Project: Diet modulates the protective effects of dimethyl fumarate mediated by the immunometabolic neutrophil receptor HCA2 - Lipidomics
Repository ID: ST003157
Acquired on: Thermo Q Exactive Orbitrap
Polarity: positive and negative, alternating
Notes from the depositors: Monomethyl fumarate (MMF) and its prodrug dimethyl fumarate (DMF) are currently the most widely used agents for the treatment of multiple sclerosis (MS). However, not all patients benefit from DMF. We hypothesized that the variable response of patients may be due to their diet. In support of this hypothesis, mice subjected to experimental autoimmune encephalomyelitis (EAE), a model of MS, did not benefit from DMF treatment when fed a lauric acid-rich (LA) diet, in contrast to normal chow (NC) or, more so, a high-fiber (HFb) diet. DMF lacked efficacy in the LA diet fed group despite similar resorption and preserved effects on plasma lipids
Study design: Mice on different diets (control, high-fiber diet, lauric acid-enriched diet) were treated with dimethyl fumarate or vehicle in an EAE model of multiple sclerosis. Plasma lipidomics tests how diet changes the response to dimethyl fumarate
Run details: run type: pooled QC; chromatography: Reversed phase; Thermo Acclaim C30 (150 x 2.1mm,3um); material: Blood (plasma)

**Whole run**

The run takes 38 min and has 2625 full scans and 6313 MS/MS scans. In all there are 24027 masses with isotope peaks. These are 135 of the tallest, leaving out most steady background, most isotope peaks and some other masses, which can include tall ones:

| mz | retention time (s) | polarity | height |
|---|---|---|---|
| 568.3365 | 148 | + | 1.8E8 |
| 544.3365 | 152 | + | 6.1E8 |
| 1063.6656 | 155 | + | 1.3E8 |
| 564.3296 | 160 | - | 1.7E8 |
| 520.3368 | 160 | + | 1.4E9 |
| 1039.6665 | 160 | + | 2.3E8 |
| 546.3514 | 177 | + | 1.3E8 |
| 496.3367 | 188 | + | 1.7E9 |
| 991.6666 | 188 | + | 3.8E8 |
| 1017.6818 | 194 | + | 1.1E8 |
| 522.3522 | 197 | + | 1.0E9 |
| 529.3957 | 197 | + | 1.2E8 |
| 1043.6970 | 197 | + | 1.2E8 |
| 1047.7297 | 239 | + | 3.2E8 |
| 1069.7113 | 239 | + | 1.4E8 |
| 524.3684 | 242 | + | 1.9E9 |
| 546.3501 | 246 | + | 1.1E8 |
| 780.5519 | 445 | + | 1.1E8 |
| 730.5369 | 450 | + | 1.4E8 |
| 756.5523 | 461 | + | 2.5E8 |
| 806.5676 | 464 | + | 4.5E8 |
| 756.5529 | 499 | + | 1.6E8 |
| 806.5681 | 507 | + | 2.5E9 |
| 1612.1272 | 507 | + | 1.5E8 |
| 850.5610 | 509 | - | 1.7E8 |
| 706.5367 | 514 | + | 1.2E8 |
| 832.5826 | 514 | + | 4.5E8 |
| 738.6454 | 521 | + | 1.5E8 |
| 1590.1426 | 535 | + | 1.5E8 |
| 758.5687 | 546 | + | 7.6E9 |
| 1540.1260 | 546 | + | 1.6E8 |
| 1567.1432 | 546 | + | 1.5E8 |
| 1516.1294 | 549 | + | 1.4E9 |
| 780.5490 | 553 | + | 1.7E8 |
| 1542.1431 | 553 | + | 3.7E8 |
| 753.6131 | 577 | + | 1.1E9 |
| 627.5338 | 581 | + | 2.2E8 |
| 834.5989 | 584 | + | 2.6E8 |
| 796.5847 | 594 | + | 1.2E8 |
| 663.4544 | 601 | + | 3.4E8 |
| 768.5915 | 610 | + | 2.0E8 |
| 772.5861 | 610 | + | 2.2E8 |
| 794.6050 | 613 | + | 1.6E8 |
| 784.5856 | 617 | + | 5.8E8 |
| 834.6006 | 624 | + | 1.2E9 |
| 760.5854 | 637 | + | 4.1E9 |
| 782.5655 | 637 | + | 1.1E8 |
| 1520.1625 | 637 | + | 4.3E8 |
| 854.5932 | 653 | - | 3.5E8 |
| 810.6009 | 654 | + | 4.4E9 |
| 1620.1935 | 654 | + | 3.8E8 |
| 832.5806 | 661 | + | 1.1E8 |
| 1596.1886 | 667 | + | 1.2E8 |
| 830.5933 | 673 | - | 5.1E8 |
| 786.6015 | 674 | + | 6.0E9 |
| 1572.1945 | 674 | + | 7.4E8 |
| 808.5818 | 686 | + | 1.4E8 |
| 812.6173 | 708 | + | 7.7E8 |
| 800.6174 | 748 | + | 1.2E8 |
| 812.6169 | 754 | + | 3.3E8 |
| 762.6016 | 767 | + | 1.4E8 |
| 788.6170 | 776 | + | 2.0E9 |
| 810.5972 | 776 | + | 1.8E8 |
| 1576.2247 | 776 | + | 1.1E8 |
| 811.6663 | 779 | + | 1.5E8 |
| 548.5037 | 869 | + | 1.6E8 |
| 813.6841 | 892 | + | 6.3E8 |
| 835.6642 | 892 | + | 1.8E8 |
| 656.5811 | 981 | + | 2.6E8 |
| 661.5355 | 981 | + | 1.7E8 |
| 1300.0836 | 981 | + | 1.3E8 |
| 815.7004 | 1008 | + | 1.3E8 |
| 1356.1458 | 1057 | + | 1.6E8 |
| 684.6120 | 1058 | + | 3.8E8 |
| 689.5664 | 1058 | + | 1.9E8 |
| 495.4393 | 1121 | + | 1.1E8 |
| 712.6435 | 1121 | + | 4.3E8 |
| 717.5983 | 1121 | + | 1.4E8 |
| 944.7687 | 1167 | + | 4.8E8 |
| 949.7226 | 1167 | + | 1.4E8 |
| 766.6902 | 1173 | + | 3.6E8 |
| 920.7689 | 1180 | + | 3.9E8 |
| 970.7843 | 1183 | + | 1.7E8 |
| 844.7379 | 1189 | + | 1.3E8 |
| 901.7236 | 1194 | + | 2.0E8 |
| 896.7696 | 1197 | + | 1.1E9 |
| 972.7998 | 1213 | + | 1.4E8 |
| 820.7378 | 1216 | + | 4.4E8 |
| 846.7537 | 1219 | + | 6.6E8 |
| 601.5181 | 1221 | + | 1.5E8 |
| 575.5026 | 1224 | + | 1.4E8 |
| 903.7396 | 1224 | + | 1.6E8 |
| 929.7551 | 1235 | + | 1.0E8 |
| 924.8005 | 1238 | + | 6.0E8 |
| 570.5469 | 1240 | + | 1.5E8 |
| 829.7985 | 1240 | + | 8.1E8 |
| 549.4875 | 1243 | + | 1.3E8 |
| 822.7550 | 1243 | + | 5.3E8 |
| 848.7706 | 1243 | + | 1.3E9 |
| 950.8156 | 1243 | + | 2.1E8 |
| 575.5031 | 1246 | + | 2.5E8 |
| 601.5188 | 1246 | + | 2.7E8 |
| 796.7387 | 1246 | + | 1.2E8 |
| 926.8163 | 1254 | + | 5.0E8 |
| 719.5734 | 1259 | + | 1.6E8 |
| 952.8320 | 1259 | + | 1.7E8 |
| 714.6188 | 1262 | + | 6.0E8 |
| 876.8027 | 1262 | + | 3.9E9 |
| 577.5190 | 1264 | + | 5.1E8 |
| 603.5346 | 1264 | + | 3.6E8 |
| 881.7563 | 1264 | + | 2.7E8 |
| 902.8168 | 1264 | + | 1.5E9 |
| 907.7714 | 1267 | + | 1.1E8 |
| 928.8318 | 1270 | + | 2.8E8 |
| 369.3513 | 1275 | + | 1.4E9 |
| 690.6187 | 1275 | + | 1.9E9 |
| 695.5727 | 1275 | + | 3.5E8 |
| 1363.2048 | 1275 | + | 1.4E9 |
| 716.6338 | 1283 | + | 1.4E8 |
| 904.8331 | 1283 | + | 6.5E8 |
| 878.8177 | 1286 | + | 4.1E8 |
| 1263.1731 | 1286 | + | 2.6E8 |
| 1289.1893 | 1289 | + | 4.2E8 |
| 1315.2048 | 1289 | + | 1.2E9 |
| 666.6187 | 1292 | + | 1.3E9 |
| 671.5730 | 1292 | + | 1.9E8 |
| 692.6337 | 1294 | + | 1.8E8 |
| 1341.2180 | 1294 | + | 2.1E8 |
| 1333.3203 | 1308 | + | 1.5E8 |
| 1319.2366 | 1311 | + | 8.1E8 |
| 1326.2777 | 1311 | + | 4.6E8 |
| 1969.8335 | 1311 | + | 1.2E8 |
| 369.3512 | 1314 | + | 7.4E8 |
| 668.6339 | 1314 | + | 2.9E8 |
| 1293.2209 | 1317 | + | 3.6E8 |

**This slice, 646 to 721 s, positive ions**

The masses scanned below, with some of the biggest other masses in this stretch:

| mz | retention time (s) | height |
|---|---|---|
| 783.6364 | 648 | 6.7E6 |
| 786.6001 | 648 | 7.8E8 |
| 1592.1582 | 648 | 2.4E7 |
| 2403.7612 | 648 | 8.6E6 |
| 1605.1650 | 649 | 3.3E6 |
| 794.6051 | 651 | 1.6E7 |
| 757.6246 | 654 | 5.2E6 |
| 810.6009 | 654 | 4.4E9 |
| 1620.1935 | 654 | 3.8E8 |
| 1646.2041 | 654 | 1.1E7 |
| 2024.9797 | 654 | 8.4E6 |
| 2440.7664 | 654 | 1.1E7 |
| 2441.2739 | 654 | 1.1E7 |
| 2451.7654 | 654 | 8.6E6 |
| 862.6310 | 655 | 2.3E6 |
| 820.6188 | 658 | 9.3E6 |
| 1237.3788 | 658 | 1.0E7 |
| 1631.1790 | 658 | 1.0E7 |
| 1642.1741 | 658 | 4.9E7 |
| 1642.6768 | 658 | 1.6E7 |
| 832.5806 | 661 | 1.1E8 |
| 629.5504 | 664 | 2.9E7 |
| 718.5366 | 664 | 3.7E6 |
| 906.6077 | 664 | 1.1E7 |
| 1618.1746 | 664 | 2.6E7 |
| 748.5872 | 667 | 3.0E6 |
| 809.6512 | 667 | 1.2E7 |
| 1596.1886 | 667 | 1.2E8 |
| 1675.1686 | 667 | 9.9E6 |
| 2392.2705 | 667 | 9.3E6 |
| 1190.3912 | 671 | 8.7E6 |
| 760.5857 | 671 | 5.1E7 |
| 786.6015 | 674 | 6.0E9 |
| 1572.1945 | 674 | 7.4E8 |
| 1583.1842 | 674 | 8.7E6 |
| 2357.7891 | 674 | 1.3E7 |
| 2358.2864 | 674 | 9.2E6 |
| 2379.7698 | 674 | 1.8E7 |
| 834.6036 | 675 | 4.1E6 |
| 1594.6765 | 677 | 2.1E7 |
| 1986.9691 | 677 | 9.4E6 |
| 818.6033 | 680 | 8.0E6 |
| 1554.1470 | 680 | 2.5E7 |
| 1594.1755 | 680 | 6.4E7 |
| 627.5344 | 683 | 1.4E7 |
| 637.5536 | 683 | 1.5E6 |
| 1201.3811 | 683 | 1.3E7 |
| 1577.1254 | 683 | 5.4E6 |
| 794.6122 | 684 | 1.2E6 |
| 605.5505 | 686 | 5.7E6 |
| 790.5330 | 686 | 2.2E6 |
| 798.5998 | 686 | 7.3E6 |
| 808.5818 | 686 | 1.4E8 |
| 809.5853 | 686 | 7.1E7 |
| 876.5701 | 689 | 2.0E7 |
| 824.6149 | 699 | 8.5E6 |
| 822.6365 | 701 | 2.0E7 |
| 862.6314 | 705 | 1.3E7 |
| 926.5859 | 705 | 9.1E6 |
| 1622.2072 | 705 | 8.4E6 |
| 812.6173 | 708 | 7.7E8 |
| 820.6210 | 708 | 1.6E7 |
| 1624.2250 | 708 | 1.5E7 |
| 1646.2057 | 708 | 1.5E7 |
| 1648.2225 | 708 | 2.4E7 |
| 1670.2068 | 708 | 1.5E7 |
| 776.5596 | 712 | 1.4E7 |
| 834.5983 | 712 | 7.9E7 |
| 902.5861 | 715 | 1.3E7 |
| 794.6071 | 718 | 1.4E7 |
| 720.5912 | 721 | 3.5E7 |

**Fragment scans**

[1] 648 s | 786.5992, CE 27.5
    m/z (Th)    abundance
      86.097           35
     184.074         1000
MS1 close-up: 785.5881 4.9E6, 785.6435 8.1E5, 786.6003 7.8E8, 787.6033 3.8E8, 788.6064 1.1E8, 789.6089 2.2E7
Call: Ion formula C44H85NO8P+; adduct and structure open. Estimated probability 1.00. Likely class: Glycerophospholipids.
Peak assignments:
  184.074 C5H15NO4P+

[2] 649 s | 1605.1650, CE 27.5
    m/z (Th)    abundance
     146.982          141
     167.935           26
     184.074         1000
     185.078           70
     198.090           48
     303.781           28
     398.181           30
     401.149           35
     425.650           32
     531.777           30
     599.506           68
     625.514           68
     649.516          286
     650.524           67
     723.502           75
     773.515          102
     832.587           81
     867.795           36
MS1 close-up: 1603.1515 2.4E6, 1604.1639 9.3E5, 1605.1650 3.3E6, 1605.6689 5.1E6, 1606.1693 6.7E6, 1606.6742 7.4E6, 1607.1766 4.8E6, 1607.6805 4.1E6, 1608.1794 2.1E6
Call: Ion formula probably C90H164N3O16P2+.
Peak assignments:
  184.074 C5H15NO4P+

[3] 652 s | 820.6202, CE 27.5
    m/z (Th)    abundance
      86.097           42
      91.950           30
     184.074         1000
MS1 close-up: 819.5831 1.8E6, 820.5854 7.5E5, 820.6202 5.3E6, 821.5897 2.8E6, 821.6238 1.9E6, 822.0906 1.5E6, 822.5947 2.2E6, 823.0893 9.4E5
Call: Level 3: PC O-40:6 | C48H86NO7P | [M+H]+.
Peak assignments:
  184.074 C5H15NO4P+
  86.097 C5H12N+

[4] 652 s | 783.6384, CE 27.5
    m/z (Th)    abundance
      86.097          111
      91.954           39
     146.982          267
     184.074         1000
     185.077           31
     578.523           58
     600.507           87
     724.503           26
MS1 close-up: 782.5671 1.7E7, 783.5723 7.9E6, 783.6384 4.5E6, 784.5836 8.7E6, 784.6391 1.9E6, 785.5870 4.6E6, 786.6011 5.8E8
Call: Likely formula C45H87N2O6P ([M+H]+, ion C45H88N2O6P+). Estimated probability 0.95. Likely class: Sphingolipids.
Peak assignments:
  184.074 C5H15NO4P+
  86.097 C5H12N+

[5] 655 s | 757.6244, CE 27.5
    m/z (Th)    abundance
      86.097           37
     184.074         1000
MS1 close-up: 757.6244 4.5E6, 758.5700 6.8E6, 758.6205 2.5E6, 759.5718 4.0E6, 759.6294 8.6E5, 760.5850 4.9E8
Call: [M+H]+ of SM 38:2;O2, C43H85N2O6P (rule-based lipid annotation).
Peak assignments:
  184.074 C5H15NO4P+

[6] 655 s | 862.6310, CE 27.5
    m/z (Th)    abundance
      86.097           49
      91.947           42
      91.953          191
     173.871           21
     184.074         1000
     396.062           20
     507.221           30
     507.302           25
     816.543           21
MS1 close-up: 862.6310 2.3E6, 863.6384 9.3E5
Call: Level 3: PC 42:6 | C50H88NO8P | [M+H]+.
Peak assignments:
  184.074 C5H15NO4P+
  86.097 C5H12N+

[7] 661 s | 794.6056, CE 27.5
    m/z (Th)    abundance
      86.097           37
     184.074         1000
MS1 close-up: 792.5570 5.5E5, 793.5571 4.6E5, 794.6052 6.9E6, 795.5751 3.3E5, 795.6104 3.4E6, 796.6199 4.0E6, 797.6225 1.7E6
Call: Likely formula C46H84NO7P ([M+H]+, ion C46H85NO7P+). Estimated probability 0.96. Likely class: Glycerophospholipids.
Peak assignments:
  184.074 C5H15NO4P+

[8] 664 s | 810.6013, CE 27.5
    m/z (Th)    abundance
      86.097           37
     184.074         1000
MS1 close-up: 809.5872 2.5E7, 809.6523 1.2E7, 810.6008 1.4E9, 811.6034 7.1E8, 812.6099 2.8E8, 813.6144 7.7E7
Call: Likely formula C46H84NO8P ([M+H]+, ion C46H85NO8P+). Estimated probability 0.99. Likely class: Glycerophospholipids.
Peak assignments:
  184.074 C5H15NO4P+

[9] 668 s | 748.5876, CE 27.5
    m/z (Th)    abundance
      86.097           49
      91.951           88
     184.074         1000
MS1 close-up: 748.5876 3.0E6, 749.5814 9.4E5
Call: Fragments are those of a phosphatidylcholine. Mass fits PC 33:0, C41H82NO8P, as [M+H]+.
Peak assignments:
  184.074 C5H15NO4P+
  86.097 C5H12N+

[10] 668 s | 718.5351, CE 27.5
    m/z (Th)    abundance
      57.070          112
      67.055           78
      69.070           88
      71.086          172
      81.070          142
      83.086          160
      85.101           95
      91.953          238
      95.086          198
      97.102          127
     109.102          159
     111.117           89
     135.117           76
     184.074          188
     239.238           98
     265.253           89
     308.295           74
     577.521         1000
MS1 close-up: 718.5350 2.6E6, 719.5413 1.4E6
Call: Ion formula C39H77NO8P+; adduct and structure open. Estimated probability 1.00. Likely class: Glycerophospholipids.
Peak assignments:
  577.521 C37H69O4+
  308.295 C20H38NO+
  265.253 C18H33O+
  239.238 C16H31O+
  184.074 C5H15NO4P+
  135.117 C10H15+
  111.117 C8H15+
  109.102 C8H13+
  97.102 C7H13+
  95.086 C7H11+
  85.101 C6H13+
  83.086 C6H11+
  81.070 C6H9+
  71.086 C5H11+
  69.070 C5H9+
  67.055 C5H7+
  57.070 C4H9+

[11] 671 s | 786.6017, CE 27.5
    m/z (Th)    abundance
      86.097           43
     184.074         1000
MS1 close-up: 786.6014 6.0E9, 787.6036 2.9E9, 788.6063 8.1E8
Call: Ion formula C44H85NO8P+; adduct and structure open. Estimated probability 1.00. Likely class: Glycerophospholipids.
Peak assignments:
  184.074 C5H15NO4P+
  86.097 C5H12N+

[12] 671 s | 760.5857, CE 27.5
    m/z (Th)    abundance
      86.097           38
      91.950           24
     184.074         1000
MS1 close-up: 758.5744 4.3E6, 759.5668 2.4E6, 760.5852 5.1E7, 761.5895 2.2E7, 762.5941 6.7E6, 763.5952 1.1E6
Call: PC 34:1, C42H82NO8P, [M+H]+; phosphatidylcholine by its class-specific fragments.
Peak assignments:
  184.074 C5H15NO4P+

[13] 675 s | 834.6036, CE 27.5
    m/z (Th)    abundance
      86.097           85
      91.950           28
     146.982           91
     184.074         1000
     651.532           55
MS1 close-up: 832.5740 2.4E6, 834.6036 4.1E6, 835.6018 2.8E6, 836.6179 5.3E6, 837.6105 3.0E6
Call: Lipid PC 40:6 (C48H84NO8P, [M+H]+); chains and positions are not fixed. Estimated probability 0.95.
Peak assignments:
  184.074 C5H15NO4P+
  86.097 C5H12N+

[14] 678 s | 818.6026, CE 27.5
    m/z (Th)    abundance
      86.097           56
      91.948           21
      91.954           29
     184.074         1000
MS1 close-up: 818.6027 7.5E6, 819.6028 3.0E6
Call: Lipid: PC O-40:7 (C48H84NO7P, [M+H]+).
Peak assignments:
  184.074 C5H15NO4P+
  86.097 C5H12N+

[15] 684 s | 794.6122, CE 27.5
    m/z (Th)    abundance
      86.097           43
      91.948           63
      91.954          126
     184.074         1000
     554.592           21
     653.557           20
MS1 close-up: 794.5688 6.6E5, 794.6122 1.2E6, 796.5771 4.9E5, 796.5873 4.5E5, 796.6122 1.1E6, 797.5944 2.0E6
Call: Likely formula C46H84NO7P ([M+H]+, ion C46H85NO7P+). Estimated probability 0.71.
Peak assignments:
  184.074 C5H15NO4P+
  86.097 C5H12N+

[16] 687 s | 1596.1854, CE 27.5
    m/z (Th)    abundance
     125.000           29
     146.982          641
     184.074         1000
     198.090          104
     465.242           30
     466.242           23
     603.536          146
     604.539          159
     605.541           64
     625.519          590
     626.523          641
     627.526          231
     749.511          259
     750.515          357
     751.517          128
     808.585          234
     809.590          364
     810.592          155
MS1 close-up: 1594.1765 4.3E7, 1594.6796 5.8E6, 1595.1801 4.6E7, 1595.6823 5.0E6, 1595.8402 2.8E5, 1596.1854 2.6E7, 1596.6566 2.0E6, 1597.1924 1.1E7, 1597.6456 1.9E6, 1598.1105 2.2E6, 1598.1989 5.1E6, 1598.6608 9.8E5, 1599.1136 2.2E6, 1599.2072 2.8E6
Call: Ion formula probably C90H169N2O16P2+. Another ion of the same compound would help confirm this. Much of the strong signal is not assigned to this ion.

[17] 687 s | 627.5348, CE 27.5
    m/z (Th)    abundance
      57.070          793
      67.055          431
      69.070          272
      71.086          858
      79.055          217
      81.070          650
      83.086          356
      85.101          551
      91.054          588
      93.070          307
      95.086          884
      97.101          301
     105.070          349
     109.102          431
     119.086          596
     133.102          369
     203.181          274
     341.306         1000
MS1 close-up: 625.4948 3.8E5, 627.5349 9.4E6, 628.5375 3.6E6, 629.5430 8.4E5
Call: Ion formula probably C41H71O4+. Estimated probability 0.51.
Peak assignments:
  341.306 C21H41O3+
  203.181 C15H23+
  133.102 C10H13+
  119.086 C9H11+
  109.102 C8H13+
  105.070 C8H9+
  97.101 C7H13+
  95.086 C7H11+
  93.070 C7H9+
  91.054 C7H7+
  85.101 C6H13+
  83.086 C6H11+
  81.070 C6H9+
  79.055 C6H7+
  71.086 C5H11+
  69.070 C5H9+
  67.055 C5H7+
  57.070 C4H9+

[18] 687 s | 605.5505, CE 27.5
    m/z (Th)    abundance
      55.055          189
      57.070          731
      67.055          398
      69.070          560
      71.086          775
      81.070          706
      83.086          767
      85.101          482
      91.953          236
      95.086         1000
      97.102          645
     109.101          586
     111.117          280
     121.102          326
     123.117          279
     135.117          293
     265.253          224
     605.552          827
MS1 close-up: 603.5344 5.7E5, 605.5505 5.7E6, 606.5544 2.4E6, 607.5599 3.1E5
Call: Ion formula probably C39H73O4+. Estimated probability 0.83. Likely class: Glycerolipids.
Peak assignments:
  605.552 C39H73O4+ (precursor)
  265.253 C18H33O+
  135.117 C10H15+
  123.117 C9H15+
  121.102 C9H13+
  111.117 C8H15+
  109.101 C8H13+
  97.102 C7H13+
  95.086 C7H11+
  85.101 C6H13+
  83.086 C6H11+
  81.070 C6H9+
  71.086 C5H11+
  69.070 C5H9+
  67.055 C5H7+
  57.070 C4H9+
  55.055 C4H7+

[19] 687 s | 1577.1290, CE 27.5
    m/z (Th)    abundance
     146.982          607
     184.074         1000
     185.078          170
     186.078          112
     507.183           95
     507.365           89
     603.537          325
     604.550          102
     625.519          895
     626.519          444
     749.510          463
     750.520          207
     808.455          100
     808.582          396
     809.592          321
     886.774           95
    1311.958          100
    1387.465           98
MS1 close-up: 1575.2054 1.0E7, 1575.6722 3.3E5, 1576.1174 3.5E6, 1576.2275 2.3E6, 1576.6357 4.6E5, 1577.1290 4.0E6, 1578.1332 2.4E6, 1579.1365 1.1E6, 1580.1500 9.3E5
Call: Ion formula probably C88H160N3O16P2+. Another ion of the same compound would help confirm this. Much of the strong signal is not assigned to this ion.

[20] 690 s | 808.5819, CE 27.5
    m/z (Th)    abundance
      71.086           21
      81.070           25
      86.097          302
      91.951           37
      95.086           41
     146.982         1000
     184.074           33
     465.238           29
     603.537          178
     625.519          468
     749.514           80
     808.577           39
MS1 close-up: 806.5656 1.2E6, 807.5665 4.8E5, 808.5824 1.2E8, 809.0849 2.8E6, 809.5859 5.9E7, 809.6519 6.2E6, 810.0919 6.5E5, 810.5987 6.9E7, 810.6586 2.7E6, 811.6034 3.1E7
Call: Ion formula probably C44H84NNaO8P+. Estimated probability 0.77. Likely class: Glycerophospholipids.
Peak assignments:
  808.577 C44H84NNaO8P+ (precursor)
  749.514 C41H75NaO8P+ (C3H9N lost)
  146.982 C2H5NaO4P+
  95.086 C7H11+
  86.097 C5H12N+

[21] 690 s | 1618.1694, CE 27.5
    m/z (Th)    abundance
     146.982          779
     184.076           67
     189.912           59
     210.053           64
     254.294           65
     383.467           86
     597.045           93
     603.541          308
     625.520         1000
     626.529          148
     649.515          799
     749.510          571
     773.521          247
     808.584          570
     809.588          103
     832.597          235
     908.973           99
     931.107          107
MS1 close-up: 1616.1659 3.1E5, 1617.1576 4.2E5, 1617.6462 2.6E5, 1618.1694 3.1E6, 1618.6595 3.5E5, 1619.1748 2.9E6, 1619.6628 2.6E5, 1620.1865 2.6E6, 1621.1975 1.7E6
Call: Ion formula probably C90H168N2NaO16P2+. Another ion of the same compound would help confirm this. Much of the strong signal is not assigned to this ion.

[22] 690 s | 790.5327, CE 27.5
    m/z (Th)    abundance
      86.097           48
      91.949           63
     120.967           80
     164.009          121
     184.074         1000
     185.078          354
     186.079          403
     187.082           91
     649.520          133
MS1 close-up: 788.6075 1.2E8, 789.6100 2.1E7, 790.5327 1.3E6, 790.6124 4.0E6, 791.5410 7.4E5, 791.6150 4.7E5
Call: Ion formula probably C43H78NNaO8P+. Estimated probability 0.77. The spectrum may be mixed.
Peak assignments:
  164.009 C2H8NNaO4P+
  86.097 C5H12N+

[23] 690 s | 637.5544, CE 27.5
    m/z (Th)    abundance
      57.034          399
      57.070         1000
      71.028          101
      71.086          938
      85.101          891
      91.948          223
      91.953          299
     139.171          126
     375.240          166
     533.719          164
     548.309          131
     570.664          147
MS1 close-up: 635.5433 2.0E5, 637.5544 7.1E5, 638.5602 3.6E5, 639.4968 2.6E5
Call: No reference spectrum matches. Tentative formulas, best first: C43H73O3+, score 0.57. The first would be C43H72O3 as [M+H]+. If C43H73O3+: fragments: 85.101 C6H13+, 71.086 C5H11+, 57.070 C4H9+, 57.034 C3H5O+.

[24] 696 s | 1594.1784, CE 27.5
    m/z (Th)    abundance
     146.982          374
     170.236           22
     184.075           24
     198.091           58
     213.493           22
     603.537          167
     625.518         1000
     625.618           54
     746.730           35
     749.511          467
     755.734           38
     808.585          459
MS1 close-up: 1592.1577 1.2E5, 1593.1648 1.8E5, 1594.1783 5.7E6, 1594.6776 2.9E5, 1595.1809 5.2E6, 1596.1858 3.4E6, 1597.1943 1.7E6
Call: Ion formula probably C88H168N2NaO16P2+. Another ion of the same compound would help confirm this. Much of the strong signal is not assigned to this ion.

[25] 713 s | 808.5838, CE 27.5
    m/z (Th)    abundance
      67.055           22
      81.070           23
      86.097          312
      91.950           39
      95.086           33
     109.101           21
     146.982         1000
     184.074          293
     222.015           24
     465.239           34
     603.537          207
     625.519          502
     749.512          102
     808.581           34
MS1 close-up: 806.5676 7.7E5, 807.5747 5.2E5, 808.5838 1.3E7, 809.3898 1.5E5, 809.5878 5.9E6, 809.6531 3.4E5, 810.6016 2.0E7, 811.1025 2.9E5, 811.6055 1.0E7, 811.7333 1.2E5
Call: Likely formula C44H84NO8P ([M+Na]+, ion C44H84NNaO8P+). Estimated probability 0.71. Likely class: Glycerophospholipids.
Peak assignments:
  808.581 C44H84NNaO8P+ (precursor)
  749.512 C41H75NaO8P+ (C3H9N lost)
  146.982 C2H5NaO4P+
  86.097 C5H12N+

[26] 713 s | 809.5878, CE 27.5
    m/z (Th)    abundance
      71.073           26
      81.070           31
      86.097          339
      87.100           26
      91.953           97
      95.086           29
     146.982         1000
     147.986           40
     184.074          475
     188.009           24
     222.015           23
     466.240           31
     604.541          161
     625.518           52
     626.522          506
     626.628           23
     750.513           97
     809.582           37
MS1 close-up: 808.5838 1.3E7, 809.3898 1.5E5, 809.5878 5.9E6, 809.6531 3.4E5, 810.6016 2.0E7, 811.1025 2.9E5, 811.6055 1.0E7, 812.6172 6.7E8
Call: Tentatively the lipid PC 36:2 (C44H84NO8P, [M+Na]+). The selected precursor is its M+1 isotope peak. Estimated probability 0.67.

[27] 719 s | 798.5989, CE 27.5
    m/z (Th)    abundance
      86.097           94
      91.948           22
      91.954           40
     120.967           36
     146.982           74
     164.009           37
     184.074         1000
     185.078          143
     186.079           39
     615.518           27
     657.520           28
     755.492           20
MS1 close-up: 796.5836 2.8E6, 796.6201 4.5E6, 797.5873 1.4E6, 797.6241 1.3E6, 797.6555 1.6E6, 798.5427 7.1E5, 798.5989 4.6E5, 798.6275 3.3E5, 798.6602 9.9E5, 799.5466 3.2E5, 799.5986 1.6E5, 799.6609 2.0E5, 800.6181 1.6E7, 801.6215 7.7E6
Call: Likely formula C45H84NO8P ([M+H]+, ion C45H85NO8P+). Estimated probability 0.97. Likely class: Glycerophospholipids.
Peak assignments:
  184.074 C5H15NO4P+
  86.097 C5H12N+

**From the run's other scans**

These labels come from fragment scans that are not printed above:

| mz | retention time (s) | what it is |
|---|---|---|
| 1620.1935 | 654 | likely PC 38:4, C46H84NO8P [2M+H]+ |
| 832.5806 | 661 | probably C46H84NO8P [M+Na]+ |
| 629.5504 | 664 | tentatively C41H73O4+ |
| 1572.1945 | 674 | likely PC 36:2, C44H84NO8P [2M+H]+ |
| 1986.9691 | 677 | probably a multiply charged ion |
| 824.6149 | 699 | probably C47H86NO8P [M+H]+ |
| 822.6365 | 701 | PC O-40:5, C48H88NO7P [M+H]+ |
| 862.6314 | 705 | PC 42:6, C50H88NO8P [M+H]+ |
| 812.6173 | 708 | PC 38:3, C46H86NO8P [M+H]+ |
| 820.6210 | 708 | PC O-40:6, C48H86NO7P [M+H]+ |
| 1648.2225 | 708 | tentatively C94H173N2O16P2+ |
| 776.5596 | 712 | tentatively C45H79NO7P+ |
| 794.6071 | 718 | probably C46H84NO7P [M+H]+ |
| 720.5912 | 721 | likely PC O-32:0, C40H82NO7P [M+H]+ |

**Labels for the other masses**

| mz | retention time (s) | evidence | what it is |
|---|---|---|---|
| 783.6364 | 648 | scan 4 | probably C45H87N2O6P [M+H]+ |
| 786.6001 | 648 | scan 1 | C44H85NO8P+ |
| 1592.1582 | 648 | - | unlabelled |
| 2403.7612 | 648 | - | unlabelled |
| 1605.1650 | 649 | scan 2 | tentatively C90H164N3O16P2+ |
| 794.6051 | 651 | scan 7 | probably C46H84NO7P [M+H]+ |
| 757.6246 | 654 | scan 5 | SM 38:2;O2, C43H85N2O6P [M+H]+ |
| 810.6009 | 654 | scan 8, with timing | probably [M+H]+ of the molecule that gives 1620.1935 (likely PC 38:4) |
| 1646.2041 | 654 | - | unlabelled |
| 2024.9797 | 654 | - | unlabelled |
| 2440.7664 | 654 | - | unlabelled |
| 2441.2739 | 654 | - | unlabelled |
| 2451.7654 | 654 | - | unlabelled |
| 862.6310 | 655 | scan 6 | PC 42:6, C50H88NO8P [M+H]+ |
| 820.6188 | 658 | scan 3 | PC O-40:6, C48H86NO7P [M+H]+ |
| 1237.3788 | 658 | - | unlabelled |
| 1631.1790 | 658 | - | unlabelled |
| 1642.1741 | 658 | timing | probably [2M+Na]+ of the molecule that gives 1620.1935 (likely PC 38:4) |
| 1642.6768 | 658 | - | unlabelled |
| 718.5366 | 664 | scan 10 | C39H77NO8P+ |
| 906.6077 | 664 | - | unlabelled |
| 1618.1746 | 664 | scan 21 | tentatively C90H168N2NaO16P2+ (the spectrum may be mixed) |
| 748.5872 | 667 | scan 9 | PC 33:0, C41H82NO8P [M+H]+ |
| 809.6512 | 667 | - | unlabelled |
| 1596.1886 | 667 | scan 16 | tentatively C90H169N2O16P2+ (the spectrum may be mixed) |
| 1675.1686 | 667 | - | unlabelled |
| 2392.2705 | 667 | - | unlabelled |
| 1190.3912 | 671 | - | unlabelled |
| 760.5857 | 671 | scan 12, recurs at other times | PC 34:1, C42H82NO8P [M+H]+ (perhaps background, or a peak's tail) |
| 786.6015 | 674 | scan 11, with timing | probably [M+H]+ of the molecule that gives 1572.1945 (likely PC 36:2) |
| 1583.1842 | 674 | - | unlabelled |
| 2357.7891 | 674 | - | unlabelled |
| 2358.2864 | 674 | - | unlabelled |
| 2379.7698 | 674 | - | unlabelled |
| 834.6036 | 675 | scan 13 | PC 40:6, C48H84NO8P [M+H]+ |
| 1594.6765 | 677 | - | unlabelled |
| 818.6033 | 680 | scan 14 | PC O-40:7, C48H84NO7P [M+H]+ |
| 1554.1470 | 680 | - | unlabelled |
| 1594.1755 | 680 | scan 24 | tentatively C88H168N2NaO16P2+ (the spectrum may be mixed) |
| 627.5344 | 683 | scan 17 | tentatively C41H71O4+ |
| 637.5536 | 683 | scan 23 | unlabelled |
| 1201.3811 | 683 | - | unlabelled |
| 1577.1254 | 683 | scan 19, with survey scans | probably an isotope peak of 1576.1230, and not the ion that its scan alone suggests |
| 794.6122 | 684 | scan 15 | probably C46H84NO7P [M+H]+ |
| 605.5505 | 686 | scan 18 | tentatively C39H73O4+ |
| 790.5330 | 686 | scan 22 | tentatively C43H78NNaO8P+ (the spectrum may be mixed) |
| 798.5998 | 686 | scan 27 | probably C45H84NO8P [M+H]+ |
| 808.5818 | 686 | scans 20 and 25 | probably C44H84NO8P [M+Na]+ |
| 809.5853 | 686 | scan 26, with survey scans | probably an isotope peak of 808.5818 |
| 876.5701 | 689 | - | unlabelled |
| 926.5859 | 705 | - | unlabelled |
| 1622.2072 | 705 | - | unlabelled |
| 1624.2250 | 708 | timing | probably [2M+H]+ of the molecule that gives 812.6173 (PC 38:3) |
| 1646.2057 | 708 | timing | probably [2M+Na]+ of the molecule that gives 812.6173 (PC 38:3) |
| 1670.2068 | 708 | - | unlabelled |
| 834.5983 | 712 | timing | probably [M+Na]+ of the molecule that gives 812.6173 (PC 38:3) |
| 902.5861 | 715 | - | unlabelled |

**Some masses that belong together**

- At 654 s, 3 masses probably come from one molecule, likely PC 38:4 (C46H84NO8P): 1620.1935 [2M+H]+, 810.6009 [M+H]+ and 1642.1741 [2M+Na]+.
- At 674 s, 2 masses probably come from one molecule, likely PC 36:2 (C44H84NO8P): 1572.1945 [2M+H]+ and 786.6015 [M+H]+.
- At 708 s, 4 masses probably come from one molecule, PC 38:3 (C46H86NO8P): 812.6173 [M+H]+, 834.5983 [M+Na]+, 1624.2250 [2M+H]+ and 1646.2057 [2M+Na]+.